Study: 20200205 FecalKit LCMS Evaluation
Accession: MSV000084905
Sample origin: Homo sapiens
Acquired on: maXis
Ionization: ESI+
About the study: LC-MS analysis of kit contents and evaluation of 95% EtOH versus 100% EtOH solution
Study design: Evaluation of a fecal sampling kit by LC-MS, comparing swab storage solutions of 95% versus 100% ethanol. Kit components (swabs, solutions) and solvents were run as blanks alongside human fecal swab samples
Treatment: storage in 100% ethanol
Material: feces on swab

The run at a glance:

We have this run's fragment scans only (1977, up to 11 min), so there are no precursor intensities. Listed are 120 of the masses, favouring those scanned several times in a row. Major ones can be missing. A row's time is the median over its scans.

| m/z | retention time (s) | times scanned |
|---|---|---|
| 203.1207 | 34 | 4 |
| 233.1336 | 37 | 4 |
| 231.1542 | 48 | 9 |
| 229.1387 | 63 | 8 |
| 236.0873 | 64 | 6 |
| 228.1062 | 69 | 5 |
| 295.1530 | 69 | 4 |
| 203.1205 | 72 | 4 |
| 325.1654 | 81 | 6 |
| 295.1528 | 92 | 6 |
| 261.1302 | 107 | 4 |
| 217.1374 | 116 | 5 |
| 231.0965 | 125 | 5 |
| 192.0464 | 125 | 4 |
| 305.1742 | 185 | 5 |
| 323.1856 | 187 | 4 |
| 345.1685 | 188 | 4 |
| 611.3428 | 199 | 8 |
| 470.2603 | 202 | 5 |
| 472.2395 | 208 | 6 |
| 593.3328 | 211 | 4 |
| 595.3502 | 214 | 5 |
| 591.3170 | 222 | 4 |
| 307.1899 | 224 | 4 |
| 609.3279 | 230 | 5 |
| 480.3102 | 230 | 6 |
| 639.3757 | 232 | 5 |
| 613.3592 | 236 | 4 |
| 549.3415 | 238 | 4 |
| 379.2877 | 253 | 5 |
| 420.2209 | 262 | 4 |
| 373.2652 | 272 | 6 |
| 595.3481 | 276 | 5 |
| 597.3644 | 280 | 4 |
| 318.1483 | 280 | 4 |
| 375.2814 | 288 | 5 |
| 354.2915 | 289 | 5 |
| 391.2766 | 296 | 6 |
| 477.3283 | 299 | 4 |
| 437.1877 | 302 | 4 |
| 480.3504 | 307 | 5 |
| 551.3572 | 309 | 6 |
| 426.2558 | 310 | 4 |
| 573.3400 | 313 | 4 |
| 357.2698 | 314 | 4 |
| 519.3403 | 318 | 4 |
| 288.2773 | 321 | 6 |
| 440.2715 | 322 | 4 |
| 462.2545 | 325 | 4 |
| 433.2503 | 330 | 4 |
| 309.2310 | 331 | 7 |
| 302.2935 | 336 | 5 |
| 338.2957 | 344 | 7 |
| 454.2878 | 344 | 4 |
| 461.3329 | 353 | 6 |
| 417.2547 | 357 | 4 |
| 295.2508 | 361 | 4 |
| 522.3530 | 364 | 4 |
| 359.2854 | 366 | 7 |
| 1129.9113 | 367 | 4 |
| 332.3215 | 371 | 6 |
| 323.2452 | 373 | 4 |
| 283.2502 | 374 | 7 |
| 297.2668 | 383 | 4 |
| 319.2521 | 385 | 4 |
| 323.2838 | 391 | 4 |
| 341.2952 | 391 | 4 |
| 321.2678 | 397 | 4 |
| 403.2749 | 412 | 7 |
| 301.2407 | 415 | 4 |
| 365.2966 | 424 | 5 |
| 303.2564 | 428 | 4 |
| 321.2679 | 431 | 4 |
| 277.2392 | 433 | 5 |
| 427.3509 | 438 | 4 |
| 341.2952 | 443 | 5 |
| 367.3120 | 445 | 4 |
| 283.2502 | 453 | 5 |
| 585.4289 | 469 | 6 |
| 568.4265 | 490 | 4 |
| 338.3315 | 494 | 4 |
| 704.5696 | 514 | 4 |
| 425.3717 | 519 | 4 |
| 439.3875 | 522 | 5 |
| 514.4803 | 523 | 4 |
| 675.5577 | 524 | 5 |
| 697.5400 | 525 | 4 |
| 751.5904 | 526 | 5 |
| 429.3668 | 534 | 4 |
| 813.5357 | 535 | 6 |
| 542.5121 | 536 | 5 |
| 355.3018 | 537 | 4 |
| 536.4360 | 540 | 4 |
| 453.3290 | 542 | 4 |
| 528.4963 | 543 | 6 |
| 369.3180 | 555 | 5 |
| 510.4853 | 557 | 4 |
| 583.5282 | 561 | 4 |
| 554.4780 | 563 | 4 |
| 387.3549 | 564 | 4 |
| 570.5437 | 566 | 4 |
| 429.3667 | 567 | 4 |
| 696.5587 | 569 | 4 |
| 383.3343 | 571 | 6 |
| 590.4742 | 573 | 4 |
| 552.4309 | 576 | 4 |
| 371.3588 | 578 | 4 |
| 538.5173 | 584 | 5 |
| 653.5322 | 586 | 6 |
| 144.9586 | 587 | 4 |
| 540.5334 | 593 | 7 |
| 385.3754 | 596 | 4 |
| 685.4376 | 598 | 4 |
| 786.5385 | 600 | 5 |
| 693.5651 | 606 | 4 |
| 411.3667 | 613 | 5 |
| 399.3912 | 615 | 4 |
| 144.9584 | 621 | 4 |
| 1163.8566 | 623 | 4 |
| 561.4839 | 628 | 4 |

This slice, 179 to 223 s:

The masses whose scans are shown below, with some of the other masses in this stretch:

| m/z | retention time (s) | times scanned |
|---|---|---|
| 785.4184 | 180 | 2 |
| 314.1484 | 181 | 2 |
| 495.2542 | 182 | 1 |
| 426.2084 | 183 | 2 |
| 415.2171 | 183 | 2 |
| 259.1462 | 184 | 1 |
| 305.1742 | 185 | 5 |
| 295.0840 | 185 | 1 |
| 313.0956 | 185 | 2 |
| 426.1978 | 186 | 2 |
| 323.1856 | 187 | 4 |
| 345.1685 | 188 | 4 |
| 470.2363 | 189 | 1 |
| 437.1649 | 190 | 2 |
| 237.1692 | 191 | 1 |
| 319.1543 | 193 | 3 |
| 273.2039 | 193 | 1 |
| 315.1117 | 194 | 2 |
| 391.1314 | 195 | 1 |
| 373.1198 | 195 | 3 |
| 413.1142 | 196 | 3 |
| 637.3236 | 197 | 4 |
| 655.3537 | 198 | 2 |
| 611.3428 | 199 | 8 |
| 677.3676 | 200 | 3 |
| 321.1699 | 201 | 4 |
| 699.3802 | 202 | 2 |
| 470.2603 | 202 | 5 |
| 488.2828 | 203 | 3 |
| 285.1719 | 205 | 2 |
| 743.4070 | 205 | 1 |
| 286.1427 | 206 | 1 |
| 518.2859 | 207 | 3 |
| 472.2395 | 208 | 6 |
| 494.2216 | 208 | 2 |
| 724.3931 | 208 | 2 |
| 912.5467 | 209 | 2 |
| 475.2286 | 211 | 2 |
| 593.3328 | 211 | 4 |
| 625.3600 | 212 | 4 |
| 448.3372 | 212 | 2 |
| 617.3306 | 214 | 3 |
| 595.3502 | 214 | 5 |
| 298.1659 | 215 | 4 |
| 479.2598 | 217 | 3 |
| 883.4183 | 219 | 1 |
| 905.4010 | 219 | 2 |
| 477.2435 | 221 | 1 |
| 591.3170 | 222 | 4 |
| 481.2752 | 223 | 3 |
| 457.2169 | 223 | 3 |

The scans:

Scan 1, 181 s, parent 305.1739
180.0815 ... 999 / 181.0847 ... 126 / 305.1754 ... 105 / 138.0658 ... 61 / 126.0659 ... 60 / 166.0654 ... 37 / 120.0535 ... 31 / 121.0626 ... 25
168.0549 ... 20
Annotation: Small ions: 126.0659 C5H8N3O+. Ranked ion formulas (unconfirmed): C14H21N6O2+ 0.10.

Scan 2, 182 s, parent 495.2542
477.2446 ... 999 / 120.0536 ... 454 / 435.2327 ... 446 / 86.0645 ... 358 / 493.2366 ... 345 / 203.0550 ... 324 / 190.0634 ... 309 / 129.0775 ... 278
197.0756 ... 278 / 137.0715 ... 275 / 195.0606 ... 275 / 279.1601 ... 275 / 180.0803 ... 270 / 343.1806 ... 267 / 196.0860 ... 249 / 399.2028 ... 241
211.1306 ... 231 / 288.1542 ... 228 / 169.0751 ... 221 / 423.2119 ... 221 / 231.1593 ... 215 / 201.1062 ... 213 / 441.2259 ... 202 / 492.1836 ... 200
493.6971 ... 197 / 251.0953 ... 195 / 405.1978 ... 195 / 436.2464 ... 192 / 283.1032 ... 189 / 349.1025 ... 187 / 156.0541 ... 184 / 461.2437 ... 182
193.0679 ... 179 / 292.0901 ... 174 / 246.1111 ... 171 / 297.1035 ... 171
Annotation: No annotation.

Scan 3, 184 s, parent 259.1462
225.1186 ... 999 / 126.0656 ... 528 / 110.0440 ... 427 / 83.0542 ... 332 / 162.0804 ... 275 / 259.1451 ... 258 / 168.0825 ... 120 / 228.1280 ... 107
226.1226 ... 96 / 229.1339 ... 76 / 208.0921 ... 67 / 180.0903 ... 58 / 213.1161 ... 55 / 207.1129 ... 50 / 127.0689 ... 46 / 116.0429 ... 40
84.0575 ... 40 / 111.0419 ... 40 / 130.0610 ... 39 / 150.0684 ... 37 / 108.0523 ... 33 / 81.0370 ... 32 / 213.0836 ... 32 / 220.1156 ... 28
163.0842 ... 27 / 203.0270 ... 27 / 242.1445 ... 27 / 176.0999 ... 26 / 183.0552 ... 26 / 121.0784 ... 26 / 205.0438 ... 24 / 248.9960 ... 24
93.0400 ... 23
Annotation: Neutral losses: C3H9NO2 to 168.0825.

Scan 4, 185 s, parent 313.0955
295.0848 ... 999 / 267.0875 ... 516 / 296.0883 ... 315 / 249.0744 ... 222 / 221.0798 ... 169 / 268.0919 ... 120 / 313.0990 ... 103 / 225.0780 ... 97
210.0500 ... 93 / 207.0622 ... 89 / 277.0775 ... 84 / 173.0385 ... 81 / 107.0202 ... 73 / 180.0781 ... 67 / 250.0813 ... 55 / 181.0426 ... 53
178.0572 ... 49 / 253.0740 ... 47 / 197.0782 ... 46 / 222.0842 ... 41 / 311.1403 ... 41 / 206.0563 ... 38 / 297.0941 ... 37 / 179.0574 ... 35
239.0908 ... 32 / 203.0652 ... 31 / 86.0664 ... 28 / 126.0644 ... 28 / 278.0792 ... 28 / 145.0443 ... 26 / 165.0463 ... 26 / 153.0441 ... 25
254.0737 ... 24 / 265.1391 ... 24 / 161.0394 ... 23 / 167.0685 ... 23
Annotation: Ion formula probably C15H13N4O4+. Another ion of the same compound would help confirm this.

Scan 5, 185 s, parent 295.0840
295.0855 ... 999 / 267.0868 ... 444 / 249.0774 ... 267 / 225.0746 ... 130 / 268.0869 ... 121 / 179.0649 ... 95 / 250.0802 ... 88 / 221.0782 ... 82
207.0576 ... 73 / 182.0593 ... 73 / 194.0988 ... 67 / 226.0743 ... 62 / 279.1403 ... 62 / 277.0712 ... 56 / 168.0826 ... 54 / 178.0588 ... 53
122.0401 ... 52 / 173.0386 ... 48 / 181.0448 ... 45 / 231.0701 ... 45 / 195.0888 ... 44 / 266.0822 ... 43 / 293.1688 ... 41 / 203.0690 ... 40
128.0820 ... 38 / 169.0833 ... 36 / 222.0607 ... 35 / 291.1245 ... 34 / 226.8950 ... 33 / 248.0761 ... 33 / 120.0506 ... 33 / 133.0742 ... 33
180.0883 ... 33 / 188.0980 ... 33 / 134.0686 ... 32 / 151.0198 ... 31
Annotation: Neutral losses: H2O to 277.0712, CO to 267.0868, CH2O2 to 249.0774.

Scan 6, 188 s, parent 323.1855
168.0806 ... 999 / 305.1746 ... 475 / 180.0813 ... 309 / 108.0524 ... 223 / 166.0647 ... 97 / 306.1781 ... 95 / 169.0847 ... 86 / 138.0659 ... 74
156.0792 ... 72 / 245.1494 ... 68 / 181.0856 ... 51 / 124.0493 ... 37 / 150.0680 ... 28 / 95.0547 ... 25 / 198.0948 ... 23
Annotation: Ion formula probably C18H27O5+. Another ion of the same compound would help confirm this. Much of the strong signal is not assigned to this ion.

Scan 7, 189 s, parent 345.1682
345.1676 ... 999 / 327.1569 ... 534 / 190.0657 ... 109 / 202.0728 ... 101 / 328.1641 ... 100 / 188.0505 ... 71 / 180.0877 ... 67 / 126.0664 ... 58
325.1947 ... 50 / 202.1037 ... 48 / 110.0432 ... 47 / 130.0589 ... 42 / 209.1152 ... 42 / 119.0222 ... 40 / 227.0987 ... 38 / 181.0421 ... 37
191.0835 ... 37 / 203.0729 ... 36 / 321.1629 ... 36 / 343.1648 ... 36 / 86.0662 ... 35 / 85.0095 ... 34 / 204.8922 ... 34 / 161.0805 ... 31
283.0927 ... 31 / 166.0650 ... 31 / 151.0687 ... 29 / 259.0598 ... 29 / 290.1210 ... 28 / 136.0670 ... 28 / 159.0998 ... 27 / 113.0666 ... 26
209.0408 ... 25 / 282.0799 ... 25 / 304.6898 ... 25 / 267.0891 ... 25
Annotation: Ion formula probably C18H26NaO5+. This scan alone may not settle the call.
Annotated peaks: 161.0805 C7H13O4+ (C11H13NaO lost); 209.1152 C10H18NaO3+ (C8H8O2 lost); 327.1569 C18H24NaO4+ (H2O lost); 328.1641 C18H25NaO4+•

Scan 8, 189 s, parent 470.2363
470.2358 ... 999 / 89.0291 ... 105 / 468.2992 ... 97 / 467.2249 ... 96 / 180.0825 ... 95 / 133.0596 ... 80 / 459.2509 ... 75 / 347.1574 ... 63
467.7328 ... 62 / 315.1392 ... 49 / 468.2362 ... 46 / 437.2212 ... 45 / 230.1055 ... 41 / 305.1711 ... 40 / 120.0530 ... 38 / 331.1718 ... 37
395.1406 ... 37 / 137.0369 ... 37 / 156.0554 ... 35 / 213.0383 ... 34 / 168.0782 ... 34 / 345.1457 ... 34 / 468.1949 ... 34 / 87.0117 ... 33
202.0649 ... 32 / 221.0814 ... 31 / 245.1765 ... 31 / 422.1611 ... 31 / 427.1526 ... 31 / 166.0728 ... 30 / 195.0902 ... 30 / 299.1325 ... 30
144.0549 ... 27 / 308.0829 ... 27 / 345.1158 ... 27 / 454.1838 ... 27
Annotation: Small ions: 156.0554 C9H6N3+, 144.0549 C8H6N3+.

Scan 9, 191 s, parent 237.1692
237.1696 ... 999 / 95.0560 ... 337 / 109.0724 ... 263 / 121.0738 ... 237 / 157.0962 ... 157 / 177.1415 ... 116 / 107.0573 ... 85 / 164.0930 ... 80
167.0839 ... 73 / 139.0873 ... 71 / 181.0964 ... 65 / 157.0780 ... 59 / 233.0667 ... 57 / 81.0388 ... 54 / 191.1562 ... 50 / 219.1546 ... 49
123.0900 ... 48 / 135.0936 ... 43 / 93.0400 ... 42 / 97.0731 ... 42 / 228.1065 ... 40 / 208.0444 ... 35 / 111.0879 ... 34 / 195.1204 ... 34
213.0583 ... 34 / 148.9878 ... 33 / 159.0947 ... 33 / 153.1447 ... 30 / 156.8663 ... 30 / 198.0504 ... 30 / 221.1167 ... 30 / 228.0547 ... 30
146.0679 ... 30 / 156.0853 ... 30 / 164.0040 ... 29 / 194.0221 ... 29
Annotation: Neutral losses: C3H6 to 195.1204.

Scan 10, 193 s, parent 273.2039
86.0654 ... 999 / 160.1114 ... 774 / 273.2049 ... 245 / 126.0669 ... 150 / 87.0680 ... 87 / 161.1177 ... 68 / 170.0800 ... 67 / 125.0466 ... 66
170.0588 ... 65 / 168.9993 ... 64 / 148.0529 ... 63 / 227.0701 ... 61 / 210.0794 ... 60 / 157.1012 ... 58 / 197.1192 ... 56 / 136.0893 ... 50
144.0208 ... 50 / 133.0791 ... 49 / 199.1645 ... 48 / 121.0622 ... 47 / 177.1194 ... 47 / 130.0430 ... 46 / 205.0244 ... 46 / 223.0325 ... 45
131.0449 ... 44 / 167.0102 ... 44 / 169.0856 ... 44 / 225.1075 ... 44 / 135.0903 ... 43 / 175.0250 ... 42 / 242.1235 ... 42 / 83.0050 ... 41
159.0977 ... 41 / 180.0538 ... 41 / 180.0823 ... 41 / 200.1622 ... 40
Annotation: Unknown.

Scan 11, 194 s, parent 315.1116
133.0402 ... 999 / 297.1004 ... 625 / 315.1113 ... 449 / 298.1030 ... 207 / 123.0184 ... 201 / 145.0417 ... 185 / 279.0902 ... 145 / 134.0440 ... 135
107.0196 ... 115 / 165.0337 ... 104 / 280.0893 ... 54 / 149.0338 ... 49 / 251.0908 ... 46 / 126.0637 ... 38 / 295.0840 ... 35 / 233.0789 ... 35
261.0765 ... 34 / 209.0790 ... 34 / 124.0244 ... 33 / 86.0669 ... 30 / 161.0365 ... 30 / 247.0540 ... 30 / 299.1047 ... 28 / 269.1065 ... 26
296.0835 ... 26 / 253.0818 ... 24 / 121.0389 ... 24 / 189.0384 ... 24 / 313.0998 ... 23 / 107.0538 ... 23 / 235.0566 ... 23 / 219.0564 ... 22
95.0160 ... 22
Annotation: Neutral losses: H2O to 297.1004. Small ions: 123.0184 C5H3N2O2+. Ranked ion formulas (unconfirmed): C14H20ClN2O4+ 0.21; C13H20N2O5P+ 0.12.

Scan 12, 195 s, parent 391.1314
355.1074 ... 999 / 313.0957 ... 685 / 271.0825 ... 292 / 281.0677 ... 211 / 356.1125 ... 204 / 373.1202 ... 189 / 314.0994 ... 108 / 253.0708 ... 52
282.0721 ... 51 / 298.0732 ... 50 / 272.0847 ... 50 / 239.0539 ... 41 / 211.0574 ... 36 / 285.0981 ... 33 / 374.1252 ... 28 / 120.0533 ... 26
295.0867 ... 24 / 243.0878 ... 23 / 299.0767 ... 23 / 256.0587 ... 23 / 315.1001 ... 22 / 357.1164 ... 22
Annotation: Neutral losses: H2O to 373.1202, 2 H2O to 355.1074.

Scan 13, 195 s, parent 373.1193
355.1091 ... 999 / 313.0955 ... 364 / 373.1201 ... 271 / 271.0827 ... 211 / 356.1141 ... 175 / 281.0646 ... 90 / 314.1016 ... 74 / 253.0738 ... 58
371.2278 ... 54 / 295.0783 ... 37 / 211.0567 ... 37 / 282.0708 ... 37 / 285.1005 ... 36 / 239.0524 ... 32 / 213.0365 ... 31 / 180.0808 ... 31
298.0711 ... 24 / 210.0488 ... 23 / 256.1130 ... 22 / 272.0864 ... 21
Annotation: Ion formula probably C22H17N2O4+.
Annotated peaks: 271.0827 C15H13NO4+•; 313.0955 C20H13N2O2+ (C2H4O2 lost); 355.1091 C22H15N2O3+ (H2O lost); 373.1201 C22H17N2O4+ precursor

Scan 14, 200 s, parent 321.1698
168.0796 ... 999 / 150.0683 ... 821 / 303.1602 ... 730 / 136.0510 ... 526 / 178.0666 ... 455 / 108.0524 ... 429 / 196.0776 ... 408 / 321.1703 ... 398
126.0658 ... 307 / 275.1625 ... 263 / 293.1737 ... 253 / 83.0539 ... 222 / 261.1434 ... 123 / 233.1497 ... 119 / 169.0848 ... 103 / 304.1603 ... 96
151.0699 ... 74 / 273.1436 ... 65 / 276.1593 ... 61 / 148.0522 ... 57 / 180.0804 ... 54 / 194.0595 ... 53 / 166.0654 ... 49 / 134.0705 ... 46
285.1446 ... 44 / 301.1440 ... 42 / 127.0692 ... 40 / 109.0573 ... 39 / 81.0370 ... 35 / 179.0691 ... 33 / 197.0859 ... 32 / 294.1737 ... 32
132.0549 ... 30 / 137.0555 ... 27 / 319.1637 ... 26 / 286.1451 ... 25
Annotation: Neutral losses: CO to 293.1737, CH2O2 to 275.1625. Small ions: 126.0658 C5H8N3O+.

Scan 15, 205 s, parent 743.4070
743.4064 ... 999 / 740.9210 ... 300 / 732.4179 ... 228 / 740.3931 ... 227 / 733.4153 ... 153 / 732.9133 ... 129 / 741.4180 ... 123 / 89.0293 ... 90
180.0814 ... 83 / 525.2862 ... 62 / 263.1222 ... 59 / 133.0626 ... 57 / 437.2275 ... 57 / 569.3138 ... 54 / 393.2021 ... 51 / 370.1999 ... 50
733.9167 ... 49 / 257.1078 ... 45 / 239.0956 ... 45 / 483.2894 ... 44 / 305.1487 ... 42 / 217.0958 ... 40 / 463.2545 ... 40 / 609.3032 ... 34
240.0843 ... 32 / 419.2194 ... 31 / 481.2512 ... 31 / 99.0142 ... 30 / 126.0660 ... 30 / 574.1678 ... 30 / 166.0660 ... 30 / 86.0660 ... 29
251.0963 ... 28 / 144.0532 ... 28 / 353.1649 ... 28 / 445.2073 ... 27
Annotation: Small ions: 166.0660 C12H8N+, 126.0660 C5H8N3O+.

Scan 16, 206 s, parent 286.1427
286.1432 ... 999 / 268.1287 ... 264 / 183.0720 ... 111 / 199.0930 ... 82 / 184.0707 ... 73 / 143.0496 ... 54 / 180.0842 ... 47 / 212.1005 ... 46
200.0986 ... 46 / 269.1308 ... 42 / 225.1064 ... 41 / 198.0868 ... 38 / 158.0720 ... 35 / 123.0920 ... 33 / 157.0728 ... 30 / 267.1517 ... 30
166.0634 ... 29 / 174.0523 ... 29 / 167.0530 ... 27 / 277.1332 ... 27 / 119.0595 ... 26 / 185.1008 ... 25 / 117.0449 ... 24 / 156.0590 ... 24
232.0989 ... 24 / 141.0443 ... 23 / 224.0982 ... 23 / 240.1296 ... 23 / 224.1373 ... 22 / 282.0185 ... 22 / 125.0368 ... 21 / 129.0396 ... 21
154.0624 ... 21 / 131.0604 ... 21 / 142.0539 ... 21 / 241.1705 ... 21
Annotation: Small ions: 123.0920 C7H11N2+, 119.0595 C7H7N2+.

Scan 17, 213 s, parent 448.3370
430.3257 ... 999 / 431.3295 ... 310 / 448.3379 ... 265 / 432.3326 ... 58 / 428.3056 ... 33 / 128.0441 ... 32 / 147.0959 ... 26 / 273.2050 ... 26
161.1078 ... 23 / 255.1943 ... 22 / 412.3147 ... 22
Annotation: Neutral losses: H2O to 430.3257. Ranked ion formulas (unconfirmed): C27H47NO2P+ 0.09.

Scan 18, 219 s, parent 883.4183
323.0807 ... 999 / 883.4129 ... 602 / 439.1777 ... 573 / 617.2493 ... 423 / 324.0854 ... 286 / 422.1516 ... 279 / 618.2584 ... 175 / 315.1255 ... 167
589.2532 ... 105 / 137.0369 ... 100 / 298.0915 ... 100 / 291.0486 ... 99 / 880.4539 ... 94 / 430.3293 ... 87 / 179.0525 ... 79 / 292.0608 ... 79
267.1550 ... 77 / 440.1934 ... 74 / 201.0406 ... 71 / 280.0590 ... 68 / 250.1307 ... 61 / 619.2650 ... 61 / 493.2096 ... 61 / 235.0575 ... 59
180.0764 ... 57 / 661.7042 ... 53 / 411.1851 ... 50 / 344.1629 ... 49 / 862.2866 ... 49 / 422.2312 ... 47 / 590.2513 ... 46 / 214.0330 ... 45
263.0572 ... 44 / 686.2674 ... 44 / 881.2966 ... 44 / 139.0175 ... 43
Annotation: Ion formula probably C49H55N8O8+.
Ranked candidates for C49H54N8O8 [M+H]+: 26% Velpatasvir, COCC1CC(c2ncc(-c3ccc4c(c3)COc3cc5c(ccc6nc(C7CCC(C)N7C(=O)C(NC(=O)OC)C(C)C)[nH]c65)cc3-4)[nH]2)N(C(=O)C(NC(=O)OC)c2ccccc2)C1; 74% not listed
Annotated peaks: 180.0764 C8H10N3O2+; 201.0406 C9H5N4O2+; 235.0575 C8H7N6O3+; 250.1307 C11H16N5O2+; 298.0915 C13H16NO7+; 323.0807 C21H11N2O2+; 411.1851 C30H23N2+; 439.1777 C26H23N4O3+; 440.1934 C22H26N5O5+; 883.4129 C49H55N8O8+ precursor

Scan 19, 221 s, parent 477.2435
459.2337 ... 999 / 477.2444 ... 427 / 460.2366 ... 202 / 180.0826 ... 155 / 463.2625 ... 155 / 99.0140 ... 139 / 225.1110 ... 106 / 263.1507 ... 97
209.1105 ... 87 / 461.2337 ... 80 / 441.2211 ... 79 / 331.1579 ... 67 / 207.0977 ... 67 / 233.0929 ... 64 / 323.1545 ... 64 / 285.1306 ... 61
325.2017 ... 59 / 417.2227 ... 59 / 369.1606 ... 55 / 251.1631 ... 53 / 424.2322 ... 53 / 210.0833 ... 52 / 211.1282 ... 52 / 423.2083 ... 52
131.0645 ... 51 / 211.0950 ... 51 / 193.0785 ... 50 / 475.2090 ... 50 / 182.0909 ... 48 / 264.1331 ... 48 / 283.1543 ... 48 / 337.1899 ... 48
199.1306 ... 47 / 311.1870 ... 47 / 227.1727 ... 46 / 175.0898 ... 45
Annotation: Ranked ion formulas (unconfirmed): C25H37N2O5S+ 0.63. Top candidate: [M+H]+ of C25H36N2O5S. If C25H37N2O5S+: assigned product ions: 459.2337 C25H35N2O4S+, 441.2211 C25H33N2O3S+, 423.2083 C25H31N2O2S+, 417.2227 C23H33N2O3S+, 337.1899 C21H25N2O2+, 331.1579 C16H27O5S+, 325.2017 C18H29O5+, 311.1870 C14H31O5S+, 285.1306 C18H21OS+, 283.1543 C15H23O5+, 251.1631 C15H23O3+, 233.0929 C12H13N2O3+, 225.1110 C12H17O4+, 211.1282 C7H19N2O5+, 209.1105 C11H17N2S+, 207.0977 C7H15N2O5+, 193.0785 C10H13N2S+, 175.0898 C7H15N2OS+, 131.0645 C5H11N2S+.

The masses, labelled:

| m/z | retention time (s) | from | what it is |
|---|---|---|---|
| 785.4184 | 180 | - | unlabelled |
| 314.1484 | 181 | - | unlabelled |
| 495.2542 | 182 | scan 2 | unlabelled |
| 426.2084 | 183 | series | probably a PEG-type polymer or detergent, one of a series 44.026 Da apart in neutral mass |
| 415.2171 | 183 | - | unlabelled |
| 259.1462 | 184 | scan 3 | unlabelled |
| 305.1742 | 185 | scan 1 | unlabelled |
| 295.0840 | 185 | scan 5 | unlabelled |
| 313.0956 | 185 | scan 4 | tentatively C15H13N4O4+ |
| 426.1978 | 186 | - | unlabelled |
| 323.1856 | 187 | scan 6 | tentatively C18H27O5+ (the spectrum may be mixed) |
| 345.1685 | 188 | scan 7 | tentatively C18H26NaO5+ |
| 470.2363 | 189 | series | probably a PEG-type polymer or detergent, one of a series 44.026 Da apart in neutral mass |
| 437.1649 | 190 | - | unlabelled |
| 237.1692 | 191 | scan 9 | unlabelled |
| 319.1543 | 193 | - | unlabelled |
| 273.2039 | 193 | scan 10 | unlabelled |
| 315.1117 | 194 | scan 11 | unlabelled |
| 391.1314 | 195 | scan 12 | unlabelled |
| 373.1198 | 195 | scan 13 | tentatively C22H17N2O4+ |
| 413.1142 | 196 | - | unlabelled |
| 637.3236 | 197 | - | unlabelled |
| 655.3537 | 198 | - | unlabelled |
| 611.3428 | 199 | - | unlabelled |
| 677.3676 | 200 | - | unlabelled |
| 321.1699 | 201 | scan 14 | unlabelled |
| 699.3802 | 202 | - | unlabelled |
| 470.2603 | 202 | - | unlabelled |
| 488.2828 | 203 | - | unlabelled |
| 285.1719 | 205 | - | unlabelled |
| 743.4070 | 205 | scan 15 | unlabelled |
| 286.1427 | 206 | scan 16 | unlabelled |
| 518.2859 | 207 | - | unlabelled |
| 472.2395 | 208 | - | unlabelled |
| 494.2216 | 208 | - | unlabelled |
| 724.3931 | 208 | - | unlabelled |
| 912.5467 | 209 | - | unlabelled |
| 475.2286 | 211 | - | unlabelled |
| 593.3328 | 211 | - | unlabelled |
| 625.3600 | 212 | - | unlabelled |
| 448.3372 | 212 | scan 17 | unlabelled |
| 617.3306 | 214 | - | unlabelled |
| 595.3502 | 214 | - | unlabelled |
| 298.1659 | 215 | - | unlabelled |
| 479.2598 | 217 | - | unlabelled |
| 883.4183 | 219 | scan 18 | tentatively C49H55N8O8+ |
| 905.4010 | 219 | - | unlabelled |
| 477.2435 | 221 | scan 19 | unlabelled |
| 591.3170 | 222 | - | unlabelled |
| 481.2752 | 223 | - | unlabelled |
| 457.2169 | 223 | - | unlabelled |